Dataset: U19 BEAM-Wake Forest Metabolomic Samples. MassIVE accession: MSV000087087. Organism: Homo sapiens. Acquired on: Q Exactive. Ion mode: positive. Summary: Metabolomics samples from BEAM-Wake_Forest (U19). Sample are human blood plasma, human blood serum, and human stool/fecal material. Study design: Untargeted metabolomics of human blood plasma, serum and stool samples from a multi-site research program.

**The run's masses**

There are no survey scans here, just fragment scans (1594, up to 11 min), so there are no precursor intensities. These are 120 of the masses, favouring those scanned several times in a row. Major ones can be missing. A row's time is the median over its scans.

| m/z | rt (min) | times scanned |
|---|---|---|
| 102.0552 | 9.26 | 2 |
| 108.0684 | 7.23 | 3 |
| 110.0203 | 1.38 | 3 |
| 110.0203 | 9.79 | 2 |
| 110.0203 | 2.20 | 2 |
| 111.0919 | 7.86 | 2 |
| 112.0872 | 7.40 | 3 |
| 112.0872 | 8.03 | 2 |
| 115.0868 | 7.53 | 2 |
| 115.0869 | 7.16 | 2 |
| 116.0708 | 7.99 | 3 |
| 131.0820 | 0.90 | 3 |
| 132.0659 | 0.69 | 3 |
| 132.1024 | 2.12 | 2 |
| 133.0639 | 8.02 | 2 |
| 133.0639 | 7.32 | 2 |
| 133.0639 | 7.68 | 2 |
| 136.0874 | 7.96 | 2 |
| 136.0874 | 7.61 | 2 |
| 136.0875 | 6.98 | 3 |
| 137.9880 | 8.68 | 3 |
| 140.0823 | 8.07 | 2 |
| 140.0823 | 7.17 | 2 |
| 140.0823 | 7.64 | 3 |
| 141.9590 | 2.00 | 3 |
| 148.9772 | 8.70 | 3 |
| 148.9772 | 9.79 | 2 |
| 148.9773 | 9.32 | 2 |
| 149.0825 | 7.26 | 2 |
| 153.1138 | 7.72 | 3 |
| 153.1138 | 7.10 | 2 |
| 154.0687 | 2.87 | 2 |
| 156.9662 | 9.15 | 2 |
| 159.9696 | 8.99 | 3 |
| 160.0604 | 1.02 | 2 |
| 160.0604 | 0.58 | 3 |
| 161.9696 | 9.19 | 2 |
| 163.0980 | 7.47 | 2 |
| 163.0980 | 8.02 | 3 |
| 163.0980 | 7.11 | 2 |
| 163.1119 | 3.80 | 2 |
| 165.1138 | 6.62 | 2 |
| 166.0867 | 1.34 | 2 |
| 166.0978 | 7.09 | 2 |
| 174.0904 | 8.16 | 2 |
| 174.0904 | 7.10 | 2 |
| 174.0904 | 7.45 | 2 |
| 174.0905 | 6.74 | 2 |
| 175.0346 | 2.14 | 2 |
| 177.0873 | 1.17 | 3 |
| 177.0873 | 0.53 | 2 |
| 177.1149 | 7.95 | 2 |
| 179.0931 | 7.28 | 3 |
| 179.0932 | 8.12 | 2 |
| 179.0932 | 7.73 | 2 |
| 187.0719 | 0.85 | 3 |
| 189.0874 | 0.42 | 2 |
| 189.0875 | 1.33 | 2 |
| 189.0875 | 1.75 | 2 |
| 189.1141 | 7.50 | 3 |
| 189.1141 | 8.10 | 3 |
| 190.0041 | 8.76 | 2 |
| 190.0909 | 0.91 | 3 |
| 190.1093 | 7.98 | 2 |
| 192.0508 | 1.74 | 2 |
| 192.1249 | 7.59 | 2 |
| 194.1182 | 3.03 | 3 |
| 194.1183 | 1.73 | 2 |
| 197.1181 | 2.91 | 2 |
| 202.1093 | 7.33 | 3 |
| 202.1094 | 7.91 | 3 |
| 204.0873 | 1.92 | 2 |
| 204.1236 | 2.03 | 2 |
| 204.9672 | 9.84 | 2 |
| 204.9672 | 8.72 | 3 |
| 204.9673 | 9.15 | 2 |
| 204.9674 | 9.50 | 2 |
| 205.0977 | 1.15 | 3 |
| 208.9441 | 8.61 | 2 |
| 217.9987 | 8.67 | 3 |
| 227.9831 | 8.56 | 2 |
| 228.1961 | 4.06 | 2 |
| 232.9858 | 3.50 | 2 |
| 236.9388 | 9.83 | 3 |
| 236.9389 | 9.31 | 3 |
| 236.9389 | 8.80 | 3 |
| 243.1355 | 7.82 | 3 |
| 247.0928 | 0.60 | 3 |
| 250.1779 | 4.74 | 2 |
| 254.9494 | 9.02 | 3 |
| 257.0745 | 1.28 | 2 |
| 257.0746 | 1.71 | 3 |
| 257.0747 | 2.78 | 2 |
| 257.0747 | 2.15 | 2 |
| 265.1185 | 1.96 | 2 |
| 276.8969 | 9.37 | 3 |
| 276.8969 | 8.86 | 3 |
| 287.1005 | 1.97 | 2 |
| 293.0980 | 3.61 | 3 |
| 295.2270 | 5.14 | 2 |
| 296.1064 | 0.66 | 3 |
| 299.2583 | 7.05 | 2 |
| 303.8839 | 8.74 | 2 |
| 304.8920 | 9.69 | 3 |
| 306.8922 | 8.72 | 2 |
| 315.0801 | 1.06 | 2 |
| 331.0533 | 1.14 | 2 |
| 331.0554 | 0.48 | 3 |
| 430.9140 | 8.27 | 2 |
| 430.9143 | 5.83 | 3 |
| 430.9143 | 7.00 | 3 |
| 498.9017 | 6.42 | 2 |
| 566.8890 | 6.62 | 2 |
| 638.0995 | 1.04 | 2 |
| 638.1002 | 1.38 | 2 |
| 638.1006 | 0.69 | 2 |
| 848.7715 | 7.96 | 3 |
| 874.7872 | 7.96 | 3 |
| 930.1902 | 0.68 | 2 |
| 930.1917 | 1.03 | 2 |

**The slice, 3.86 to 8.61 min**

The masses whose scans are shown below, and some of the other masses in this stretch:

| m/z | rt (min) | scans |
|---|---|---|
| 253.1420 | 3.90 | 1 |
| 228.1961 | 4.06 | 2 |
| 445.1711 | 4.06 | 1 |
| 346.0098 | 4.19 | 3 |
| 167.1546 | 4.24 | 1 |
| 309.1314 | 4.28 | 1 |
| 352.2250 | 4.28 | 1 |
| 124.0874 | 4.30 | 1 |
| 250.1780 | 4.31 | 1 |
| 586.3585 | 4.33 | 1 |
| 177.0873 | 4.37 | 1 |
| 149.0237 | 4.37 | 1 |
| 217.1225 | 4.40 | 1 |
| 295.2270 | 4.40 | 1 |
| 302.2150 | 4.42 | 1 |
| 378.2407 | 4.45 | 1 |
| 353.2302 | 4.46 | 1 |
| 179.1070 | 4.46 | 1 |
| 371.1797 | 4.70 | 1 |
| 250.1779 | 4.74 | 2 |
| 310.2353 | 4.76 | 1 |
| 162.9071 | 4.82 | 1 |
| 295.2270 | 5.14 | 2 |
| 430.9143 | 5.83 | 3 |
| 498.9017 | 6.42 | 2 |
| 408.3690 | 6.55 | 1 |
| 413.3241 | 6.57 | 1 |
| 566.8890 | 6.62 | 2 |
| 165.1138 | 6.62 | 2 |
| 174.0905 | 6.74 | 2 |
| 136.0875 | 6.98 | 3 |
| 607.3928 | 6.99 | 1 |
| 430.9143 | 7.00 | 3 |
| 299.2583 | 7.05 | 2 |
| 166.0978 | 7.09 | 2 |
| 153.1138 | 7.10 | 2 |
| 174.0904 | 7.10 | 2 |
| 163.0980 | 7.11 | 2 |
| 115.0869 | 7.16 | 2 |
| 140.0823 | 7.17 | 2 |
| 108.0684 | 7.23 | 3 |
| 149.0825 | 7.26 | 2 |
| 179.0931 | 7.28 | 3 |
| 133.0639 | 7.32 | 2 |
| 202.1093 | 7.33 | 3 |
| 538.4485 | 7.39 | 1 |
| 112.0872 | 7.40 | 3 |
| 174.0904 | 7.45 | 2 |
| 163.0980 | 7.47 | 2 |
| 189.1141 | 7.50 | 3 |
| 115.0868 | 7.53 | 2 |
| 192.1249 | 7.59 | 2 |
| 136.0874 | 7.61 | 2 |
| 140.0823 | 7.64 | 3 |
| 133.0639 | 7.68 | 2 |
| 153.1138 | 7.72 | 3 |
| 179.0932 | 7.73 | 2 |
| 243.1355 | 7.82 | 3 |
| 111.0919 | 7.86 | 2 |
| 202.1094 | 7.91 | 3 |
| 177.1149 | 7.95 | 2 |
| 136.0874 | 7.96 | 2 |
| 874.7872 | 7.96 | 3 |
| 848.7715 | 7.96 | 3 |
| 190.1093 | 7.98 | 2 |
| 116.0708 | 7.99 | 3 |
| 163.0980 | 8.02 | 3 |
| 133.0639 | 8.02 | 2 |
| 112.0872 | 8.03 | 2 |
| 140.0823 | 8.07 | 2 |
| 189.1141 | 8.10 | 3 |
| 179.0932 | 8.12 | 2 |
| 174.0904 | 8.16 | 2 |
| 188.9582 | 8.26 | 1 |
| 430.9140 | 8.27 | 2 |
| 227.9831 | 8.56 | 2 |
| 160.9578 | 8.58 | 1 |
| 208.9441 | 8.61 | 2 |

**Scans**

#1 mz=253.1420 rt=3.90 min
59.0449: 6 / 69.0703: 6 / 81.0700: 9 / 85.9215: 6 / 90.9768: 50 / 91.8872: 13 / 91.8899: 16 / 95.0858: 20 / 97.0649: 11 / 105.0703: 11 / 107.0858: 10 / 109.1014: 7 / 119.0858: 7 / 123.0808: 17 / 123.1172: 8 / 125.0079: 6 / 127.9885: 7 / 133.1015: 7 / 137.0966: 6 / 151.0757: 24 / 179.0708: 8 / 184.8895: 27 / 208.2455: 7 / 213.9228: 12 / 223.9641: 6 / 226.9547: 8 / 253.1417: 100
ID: Fragments with one fitting formula: 151.0757 C9H11O2+, 137.0966 C9H13O+, 133.1015 C10H13+, 123.1172 C9H15+, 123.0808 C8H11O+, 119.0858 C9H11+, 109.1014 C8H13+, 107.0858 C8H11+, 105.0703 C8H9+, 97.0649 C6H9O+, 95.0858 C7H11+, 81.0700 C6H9+, 69.0703 C5H9+. No formula scored well. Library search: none.

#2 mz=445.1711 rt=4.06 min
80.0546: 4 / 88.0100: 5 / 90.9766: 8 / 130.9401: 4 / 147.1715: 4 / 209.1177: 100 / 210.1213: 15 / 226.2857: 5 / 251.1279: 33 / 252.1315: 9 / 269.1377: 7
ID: Best ion formula, uncertain: C20H29O11+. This ion alone may not settle the call. Confidence 0.62.
Fragment ions:
  251.1279 C14H19O4+ (C6H10O7 lost)
  209.1177 C12H17O3+

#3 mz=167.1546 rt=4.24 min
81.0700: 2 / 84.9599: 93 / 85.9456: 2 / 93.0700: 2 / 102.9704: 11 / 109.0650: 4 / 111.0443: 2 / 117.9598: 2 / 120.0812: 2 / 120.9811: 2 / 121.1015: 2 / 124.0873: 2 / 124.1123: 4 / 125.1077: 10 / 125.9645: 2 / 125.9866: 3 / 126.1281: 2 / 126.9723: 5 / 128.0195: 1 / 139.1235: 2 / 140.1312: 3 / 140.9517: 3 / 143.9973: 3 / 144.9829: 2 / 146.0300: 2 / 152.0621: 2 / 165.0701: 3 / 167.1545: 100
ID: Best ion formula, uncertain: C10H19N2+. The call may need more than this one scan.

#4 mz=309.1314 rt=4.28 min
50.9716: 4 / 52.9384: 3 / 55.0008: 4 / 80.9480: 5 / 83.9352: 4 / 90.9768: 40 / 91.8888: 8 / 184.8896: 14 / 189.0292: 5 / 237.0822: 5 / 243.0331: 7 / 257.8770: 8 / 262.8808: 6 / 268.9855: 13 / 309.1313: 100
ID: Ion formula C14H22NaO6+; adduct and structure open. This ion alone may not settle the call.

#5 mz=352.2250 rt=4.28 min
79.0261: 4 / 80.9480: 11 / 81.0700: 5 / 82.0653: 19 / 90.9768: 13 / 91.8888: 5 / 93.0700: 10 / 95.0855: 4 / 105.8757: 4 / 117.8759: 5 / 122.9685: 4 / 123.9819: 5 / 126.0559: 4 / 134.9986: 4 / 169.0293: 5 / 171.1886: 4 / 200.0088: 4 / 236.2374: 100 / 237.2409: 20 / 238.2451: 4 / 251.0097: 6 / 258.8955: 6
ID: Best ion formula, uncertain: C16H35NO5P+. Some main peaks are unassigned, so the spectrum may be mixed.

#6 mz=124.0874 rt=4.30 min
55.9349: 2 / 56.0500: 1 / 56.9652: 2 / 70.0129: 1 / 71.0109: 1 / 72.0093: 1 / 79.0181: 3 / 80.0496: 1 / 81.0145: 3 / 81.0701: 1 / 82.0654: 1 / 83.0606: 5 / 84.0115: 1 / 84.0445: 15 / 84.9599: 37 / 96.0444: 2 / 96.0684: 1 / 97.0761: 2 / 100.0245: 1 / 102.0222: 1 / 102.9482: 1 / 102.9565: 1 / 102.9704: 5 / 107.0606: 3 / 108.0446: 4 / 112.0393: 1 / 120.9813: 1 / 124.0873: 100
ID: Best ion formula, uncertain: C6H10N3+. The call may need more than this one scan.

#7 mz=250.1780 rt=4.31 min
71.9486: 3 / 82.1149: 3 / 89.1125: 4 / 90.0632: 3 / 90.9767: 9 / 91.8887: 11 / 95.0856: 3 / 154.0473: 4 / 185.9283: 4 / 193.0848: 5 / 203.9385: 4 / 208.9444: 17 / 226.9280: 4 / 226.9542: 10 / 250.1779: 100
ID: Ion formula C13H25NNaO2+; adduct and structure open. This ion alone may not settle the call.

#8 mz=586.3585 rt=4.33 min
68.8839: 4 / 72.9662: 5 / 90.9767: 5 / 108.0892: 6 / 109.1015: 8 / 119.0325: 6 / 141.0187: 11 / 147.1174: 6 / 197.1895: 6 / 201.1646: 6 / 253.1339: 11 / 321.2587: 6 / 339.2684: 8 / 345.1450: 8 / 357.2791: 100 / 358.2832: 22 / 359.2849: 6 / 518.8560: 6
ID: Tentatively chenodeoxycholoyl-24-O-(beta-glucuronate), CC(CCC(=O)OC1OC(C(=O)O)C(O)C(O)C1O)C1CCC2C3C(O)CC4CC(O)CCC4(C)C3CCC12C or a related isomer (C30H48O10, [M+NH4]+). Confidence 0.51. Class: Steroids and steroid derivatives.
Fragment ions:
  357.2791 C24H37O2+
  321.2587 C24H33+
  201.1646 C15H21+
  197.1895 C13H25O+
  147.1174 C11H15+
  141.0187 C6H5O4+
  109.1015 C8H13+
Ranked candidates for C30H48O10 [M+NH4]+:
  23% chenodeoxycholoyl-24-O-(beta-glucuronate), CC(CCC(=O)OC1OC(C(=O)O)C(O)C(O)C1O)C1CCC2C3C(O)CC4CC(O)CCC4(C)C3CCC12C
  9% hyodeoxycholate 6-O-(beta-glucuronate), CC(CCC(=O)O)C1CCC2C3CC(OC4OC(C(=O)O)C(O)C(O)C4O)C4CC(O)CCC4(C)C3CCC12C
  7% CC(CCC(=O)O)C1CCC2C3C(O)CC4CC(OC5OC(C(=O)O)C(O)C(O)C5O)CCC4(C)C3CCC12C
  5% deoxycholic acid 3-glucuronide, CC(CCC(=O)O)C1CCC2C3CCC4CC(OC5OC(C(=O)O)C(O)C(O)C5O)CCC4(C)C3CC(O)C12C
  4% deoxycholoyl-24-O-(beta-glucuronate), CC(CCC(=O)OC1OC(C(=O)O)C(O)C(O)C1O)C1CCC2C3CCC4CC(O)CCC4(C)C3CC(O)C12C
  52% none of these

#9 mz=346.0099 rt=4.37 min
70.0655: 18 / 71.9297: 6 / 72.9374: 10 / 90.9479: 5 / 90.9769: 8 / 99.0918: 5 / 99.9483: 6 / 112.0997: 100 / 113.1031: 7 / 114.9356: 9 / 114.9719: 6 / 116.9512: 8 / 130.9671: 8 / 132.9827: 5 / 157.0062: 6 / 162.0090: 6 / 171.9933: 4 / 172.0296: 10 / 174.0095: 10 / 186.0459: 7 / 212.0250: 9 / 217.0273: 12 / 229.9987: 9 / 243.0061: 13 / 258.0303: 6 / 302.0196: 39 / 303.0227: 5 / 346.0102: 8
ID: Likely iron adduct ion: FeC10H14N2O8+. This scan alone may not settle the call. Confidence 0.70.

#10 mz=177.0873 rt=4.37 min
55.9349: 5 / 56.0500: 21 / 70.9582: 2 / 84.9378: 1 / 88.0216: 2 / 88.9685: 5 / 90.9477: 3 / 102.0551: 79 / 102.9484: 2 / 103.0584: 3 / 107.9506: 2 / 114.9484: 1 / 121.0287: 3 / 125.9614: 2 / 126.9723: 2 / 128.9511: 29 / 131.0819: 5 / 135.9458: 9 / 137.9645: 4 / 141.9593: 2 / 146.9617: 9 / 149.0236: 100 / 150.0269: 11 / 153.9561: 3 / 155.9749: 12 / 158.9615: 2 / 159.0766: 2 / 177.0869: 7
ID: Ion formula C6H13N2O4+; adduct and structure open. Some main peaks are unassigned, so the spectrum may be mixed.

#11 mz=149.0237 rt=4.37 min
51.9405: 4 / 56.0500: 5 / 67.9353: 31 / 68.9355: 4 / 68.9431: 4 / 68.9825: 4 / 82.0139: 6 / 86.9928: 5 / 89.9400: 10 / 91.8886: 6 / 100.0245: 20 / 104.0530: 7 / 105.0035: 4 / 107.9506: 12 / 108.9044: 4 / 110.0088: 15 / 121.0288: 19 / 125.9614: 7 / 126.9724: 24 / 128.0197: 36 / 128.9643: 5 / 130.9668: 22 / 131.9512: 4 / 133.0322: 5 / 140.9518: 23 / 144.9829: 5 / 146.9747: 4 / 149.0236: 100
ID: Best ion formula, uncertain: C8H5O3+. This scan alone may not settle the call. Some main peaks are unassigned, so the spectrum may be mixed.

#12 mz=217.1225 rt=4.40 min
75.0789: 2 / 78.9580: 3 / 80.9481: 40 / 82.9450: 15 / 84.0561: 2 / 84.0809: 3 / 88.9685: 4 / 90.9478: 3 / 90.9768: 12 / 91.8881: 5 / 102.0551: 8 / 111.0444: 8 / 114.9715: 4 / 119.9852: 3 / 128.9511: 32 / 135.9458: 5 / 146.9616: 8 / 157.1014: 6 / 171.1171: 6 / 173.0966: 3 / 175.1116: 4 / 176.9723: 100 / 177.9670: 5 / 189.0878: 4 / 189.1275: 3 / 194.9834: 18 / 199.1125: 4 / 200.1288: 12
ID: Ion formula C14H17O2+; adduct and structure open. This ion alone may not settle the call. Some main peaks are unassigned, so the spectrum may be mixed.

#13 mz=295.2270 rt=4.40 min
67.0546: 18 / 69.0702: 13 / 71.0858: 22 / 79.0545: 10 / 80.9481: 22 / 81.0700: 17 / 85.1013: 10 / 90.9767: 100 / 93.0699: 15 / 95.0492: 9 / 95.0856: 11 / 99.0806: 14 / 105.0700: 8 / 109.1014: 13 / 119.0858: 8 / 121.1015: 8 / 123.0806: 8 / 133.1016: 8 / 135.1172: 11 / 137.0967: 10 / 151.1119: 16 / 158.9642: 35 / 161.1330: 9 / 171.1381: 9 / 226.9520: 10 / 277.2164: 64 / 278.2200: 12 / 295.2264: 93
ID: C18H31O3+; most likely C18H30O3 as [M+H]+. No structure assigned. Confidence 0.83.
Fragment ions:
  295.2264 C18H31O3+ (precursor)
  277.2164 C18H29O2+ (H2O lost)
  171.1381 C10H19O2+ (C8H12O lost)
  161.1330 C12H17+ (C6H14O3 lost)
  151.1119 C10H15O+ (C8H16O2 lost)
  137.0967 C9H13O+ (C9H18O2 lost)
  135.1172 C10H15+ (C8H16O3 lost)
  133.1016 C10H13+ (C8H18O3 lost)
  123.0806 C8H11O+ (C10H20O2 lost)
  121.1015 C9H13+ (C9H18O3 lost)
  119.0858 C9H11+ (C9H20O3 lost)
  109.1014 C8H13+ (C10H18O3 lost)
  105.0700 C8H9+ (C10H22O3 lost)
  99.0806 C6H11O+ (C12H20O2 lost)
  95.0856 C7H11+
  95.0492 C6H7O+
  93.0699 C7H9+
  85.1013 C6H13+
  81.0700 C6H9+
  79.0545 C6H7+
  71.0858 C5H11+
  69.0702 C5H9+
  67.0546 C5H7+

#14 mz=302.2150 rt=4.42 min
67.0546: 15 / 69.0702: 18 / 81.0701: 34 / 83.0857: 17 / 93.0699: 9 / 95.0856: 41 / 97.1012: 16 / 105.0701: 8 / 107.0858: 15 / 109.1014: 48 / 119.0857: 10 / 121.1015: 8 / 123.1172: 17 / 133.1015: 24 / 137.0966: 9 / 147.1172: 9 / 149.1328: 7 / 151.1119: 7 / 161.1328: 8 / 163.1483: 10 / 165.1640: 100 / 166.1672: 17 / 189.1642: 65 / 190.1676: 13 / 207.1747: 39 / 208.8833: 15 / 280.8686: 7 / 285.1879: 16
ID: Best ion formula, uncertain: C16H32NO2S+. Confidence 0.81.
Fragment ions:
  207.1747 C14H23O+
  189.1642 C14H21+
  165.1640 C12H21+ (C4H11NO2S lost)
  163.1483 C12H19+
  161.1328 C12H17+
  151.1119 C10H15O+
  149.1328 C11H17+
  147.1172 C11H15+
  137.0966 C9H13O+
  133.1015 C10H13+
  123.1172 C9H15+ (C7H17NO2S lost)
  121.1015 C9H13+
  119.0857 C9H11+
  109.1014 C8H13+ (C8H19NO2S lost)
  107.0858 C8H11+
  105.0701 C8H9+
  97.1012 C7H13+
  95.0856 C7H11+
  93.0699 C7H9+
  83.0857 C6H11+
  81.0701 C6H9+
  69.0702 C5H9+
  67.0546 C5H7+

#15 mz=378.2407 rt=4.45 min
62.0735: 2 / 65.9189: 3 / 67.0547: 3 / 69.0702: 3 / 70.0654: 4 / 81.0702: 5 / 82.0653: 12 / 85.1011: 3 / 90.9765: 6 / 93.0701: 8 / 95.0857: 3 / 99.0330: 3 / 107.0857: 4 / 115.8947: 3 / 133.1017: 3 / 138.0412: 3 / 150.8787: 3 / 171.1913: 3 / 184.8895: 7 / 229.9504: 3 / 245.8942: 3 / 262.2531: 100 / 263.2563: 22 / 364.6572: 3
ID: Best ion formula, uncertain: C18H37NO5P+. This scan alone may not settle the call. Some main peaks are unassigned, so the spectrum may be mixed.

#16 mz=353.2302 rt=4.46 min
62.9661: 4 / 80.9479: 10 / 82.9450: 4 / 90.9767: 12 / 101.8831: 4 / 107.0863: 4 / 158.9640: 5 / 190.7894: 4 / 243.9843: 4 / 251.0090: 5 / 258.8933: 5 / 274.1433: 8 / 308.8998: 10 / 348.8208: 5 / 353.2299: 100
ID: Best ion formula, uncertain: C18H34NaO5+. This scan alone may not settle the call.

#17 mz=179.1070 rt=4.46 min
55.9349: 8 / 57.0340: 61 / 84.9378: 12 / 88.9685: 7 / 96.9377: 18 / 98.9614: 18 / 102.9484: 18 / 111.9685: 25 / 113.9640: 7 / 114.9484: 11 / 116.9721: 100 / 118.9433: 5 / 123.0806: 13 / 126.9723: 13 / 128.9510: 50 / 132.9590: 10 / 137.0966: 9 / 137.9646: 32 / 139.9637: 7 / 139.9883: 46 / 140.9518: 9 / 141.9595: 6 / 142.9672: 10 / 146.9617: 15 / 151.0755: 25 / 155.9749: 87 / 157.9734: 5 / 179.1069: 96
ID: C11H15O2+; most likely C11H14O2 as [M+H]+. No structure assigned. Some main peaks are unassigned, so the spectrum may be mixed.

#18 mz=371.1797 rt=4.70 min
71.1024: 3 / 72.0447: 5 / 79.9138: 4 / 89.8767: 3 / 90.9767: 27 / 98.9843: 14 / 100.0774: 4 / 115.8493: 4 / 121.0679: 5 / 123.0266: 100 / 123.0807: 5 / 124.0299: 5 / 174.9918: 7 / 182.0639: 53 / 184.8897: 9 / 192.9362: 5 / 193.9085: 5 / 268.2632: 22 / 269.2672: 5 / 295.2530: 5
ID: Fragments with one fitting formula: 123.0807 C8H11O+, 72.0447 C3H6NO+. Tentative formulas, best first: C21H27N2O2S+, score 0.10. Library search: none.

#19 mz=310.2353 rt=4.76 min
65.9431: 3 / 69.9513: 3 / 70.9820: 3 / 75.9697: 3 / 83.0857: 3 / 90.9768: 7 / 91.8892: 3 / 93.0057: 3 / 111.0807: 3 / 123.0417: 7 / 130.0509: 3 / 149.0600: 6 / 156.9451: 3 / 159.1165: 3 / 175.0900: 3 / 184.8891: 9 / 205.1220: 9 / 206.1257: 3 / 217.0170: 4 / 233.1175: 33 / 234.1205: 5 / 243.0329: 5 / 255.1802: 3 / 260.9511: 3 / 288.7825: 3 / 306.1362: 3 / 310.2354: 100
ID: Ion formula C16H33NNaO3+; adduct and structure open. This ion alone may not settle the call.

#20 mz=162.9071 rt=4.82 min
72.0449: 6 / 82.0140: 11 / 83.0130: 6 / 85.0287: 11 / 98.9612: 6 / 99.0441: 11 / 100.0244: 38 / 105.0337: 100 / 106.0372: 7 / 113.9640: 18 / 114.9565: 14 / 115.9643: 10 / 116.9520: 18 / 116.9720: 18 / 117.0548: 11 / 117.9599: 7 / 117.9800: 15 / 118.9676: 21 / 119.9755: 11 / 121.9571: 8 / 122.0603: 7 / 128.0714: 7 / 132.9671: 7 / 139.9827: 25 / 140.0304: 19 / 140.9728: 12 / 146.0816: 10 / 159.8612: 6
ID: No formula scored well. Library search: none.

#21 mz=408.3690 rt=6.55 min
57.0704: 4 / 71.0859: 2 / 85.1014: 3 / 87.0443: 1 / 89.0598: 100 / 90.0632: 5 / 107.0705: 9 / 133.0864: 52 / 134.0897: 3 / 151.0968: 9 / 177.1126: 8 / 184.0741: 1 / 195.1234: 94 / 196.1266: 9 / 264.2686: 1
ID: Tentatively 2-[2-[2-(2-tetradecoxyethoxy)ethoxy]ethoxy]ethanol, CCCCCCCCCCCCCCOCCOCCOCCOCCO or a related isomer (C22H46O5, [M+NH4]+). Confidence 0.64. Class: Organooxygen compounds.
Fragment ions:
  195.1234 C8H19O5+
  151.0968 C6H15O4+
  107.0705 C4H11O3+

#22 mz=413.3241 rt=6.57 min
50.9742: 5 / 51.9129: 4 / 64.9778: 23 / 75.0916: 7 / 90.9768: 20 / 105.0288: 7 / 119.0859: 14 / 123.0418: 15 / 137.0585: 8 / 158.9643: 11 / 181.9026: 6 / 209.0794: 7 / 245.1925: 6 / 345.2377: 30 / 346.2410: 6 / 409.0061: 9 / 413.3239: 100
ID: Elutes with scan 21, and together they fit one molecule, C22H46O5, as [M+NH4]+ there and [M+Na]+ here. So this ion is probably C22H46NaO5+.

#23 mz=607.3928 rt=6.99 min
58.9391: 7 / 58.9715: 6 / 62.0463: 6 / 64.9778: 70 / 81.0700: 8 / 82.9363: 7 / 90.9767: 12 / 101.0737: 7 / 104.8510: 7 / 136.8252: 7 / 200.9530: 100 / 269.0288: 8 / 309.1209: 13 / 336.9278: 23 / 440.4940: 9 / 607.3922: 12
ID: Best ion formula, uncertain: C31H56N2NaO8+. This ion alone may not settle the call. Confidence 0.51.
Fragment ions:
  607.3922 C31H56N2NaO8+ (precursor)
  269.0288 C11H9O8+
  200.9530 C3NNaO8+•
  81.0700 C6H9+

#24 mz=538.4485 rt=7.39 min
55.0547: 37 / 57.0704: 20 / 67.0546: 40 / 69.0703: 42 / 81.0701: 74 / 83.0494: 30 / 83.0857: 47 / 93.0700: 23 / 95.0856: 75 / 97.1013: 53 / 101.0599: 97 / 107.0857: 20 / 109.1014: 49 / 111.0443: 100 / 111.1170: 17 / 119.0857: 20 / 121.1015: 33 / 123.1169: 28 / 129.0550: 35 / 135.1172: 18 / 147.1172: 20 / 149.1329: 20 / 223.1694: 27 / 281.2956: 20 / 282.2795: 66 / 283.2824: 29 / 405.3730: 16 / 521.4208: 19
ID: Tentative formulas, best first: C32H60NO5+, score 0.71. If right, neutral C32H56O5, [M+NH4]+. Under C32H60NO5+: assigned ions: 521.4208 C32H57O5+, 405.3730 C27H49O2+, 282.2795 C18H36NO+, 223.1694 C14H23O2+, 149.1329 C11H17+, 147.1172 C11H15+, 135.1172 C10H15+, 129.0550 C6H9O3+, 123.1169 C9H15+, 121.1015 C9H13+, 119.0857 C9H11+, 111.1170 C8H15+, 111.0443 C6H7O2+, 109.1014 C8H13+, 107.0857 C8H11+, 101.0599 C5H9O2+, 97.1013 C7H13+, 95.0856 C7H11+, 93.0700 C7H9+, 83.0857 C6H11+, 83.0494 C5H7O+, 81.0701 C6H9+, 69.0703 C5H9+, 67.0546 C5H7+, 57.0704 C4H9+, 55.0547 C4H7+. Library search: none.

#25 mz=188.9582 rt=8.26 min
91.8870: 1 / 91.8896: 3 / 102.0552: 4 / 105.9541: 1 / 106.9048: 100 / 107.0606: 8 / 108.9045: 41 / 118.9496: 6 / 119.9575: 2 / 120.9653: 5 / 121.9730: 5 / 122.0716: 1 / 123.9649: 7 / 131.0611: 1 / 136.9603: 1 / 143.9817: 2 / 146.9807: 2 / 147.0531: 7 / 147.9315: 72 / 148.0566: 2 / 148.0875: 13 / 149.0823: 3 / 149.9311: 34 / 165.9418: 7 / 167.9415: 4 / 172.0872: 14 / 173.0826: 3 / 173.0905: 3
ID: Reads as inorganic or metal-containing ion. Confidence 0.80.

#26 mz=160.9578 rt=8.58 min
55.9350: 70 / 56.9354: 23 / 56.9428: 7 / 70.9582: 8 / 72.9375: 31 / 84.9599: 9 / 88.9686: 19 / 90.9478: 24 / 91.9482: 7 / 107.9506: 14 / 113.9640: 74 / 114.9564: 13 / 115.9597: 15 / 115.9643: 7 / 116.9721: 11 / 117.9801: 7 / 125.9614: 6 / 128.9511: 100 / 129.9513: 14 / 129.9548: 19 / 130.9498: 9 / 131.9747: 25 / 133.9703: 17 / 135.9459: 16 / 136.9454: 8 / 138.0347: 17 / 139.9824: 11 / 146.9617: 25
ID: Reads as inorganic or metal-containing ion. Confidence 0.80.

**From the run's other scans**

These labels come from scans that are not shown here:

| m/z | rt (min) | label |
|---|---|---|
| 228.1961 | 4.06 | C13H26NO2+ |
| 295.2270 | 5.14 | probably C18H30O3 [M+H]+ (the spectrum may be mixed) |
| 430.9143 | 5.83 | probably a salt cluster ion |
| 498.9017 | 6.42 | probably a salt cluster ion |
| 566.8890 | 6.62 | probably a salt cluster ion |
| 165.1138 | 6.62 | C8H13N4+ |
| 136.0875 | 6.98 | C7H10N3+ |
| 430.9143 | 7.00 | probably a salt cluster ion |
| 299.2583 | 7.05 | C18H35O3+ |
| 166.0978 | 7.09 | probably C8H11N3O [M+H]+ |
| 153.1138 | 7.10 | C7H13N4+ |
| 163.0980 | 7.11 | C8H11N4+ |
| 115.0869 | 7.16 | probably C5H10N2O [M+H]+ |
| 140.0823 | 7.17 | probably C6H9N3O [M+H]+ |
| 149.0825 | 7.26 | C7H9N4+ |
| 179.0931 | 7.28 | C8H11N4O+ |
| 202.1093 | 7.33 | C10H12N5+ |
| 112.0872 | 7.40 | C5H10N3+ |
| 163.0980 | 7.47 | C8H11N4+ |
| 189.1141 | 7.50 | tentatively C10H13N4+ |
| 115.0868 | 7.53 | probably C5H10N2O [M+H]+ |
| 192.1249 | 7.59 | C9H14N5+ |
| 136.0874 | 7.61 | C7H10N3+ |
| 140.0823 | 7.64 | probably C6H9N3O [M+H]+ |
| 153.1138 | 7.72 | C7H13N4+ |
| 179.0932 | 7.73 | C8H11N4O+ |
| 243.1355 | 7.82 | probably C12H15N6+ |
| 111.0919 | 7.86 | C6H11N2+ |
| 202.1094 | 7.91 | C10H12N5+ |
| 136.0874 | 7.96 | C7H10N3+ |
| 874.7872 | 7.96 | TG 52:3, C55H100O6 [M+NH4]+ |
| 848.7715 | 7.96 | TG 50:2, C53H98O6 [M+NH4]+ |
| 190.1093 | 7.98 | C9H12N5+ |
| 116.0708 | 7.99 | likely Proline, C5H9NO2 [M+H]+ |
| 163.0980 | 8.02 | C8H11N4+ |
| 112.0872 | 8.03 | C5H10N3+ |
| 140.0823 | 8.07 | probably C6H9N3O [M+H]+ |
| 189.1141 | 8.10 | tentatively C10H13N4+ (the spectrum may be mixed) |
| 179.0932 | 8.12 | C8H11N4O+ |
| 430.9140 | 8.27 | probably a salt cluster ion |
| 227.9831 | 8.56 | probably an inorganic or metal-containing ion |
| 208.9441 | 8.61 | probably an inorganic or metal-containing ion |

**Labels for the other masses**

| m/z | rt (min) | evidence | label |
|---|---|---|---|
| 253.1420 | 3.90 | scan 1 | not assigned |
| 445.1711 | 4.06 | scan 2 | tentatively C20H29O11+ |
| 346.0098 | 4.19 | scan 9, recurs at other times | probably an iron adduct ion (perhaps background, or a peak's tail) |
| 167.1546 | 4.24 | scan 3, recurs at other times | tentatively C10H19N2+ (perhaps background, or a peak's tail) |
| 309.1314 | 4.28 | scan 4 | probably C14H22NaO6+ |
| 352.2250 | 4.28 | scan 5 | tentatively C16H35NO5P+ (the spectrum may be mixed) |
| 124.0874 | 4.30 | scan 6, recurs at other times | tentatively C6H10N3+ (perhaps background, or a peak's tail) |
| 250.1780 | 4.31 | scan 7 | probably C13H25NNaO2+ |
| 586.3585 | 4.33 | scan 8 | tentatively chenodeoxycholoyl-24-O-(beta-glucuronate) or an isomer, C30H48O10 [M+NH4]+ |
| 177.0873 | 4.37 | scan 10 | probably C6H13N2O4+ (the spectrum may be mixed) |
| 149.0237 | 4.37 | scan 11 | tentatively C8H5O3+ (the spectrum may be mixed) |
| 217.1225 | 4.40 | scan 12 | probably C14H17O2+ (the spectrum may be mixed) |
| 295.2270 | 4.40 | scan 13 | probably C18H30O3 [M+H]+ |
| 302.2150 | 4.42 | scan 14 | tentatively C16H32NO2S+ |
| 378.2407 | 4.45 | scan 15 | tentatively C18H37NO5P+ (the spectrum may be mixed) |
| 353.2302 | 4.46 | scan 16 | tentatively C18H34NaO5+ |
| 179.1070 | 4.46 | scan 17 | probably C11H14O2 [M+H]+ (the spectrum may be mixed) |
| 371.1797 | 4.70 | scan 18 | not assigned |
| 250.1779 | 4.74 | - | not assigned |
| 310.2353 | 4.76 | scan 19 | probably C16H33NNaO3+ |
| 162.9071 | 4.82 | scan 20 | not assigned |
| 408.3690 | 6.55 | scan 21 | tentatively 2-[2-[2-(2-tetradecoxyethoxy)ethoxy]ethoxy]ethanol or an isomer, C22H46O5 [M+NH4]+, usually a lab contaminant |
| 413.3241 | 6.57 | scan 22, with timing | probably [M+Na]+ of the molecule that gives 408.3690 (C22H46O5), usually a lab contaminant |
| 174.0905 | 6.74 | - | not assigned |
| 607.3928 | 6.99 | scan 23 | tentatively C31H56N2NaO8+ |
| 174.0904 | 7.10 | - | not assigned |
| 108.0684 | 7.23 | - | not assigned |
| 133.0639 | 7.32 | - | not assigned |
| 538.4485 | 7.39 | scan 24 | not assigned |
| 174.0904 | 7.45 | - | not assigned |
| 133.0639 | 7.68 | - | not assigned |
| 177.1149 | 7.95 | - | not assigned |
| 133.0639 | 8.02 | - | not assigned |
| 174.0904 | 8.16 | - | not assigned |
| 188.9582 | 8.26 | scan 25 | probably an inorganic or metal-containing ion |
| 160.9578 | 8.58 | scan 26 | probably an inorganic or metal-containing ion |

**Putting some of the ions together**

- At 6.55 min, 2 masses probably come from one molecule, tentatively 2-[2-[2-(2-tetradecoxyethoxy)ethoxy]ethoxy]ethanol or an isomer (C22H46O5), usually a lab contaminant: 408.3690 [M+NH4]+ and 413.3241 [M+Na]+.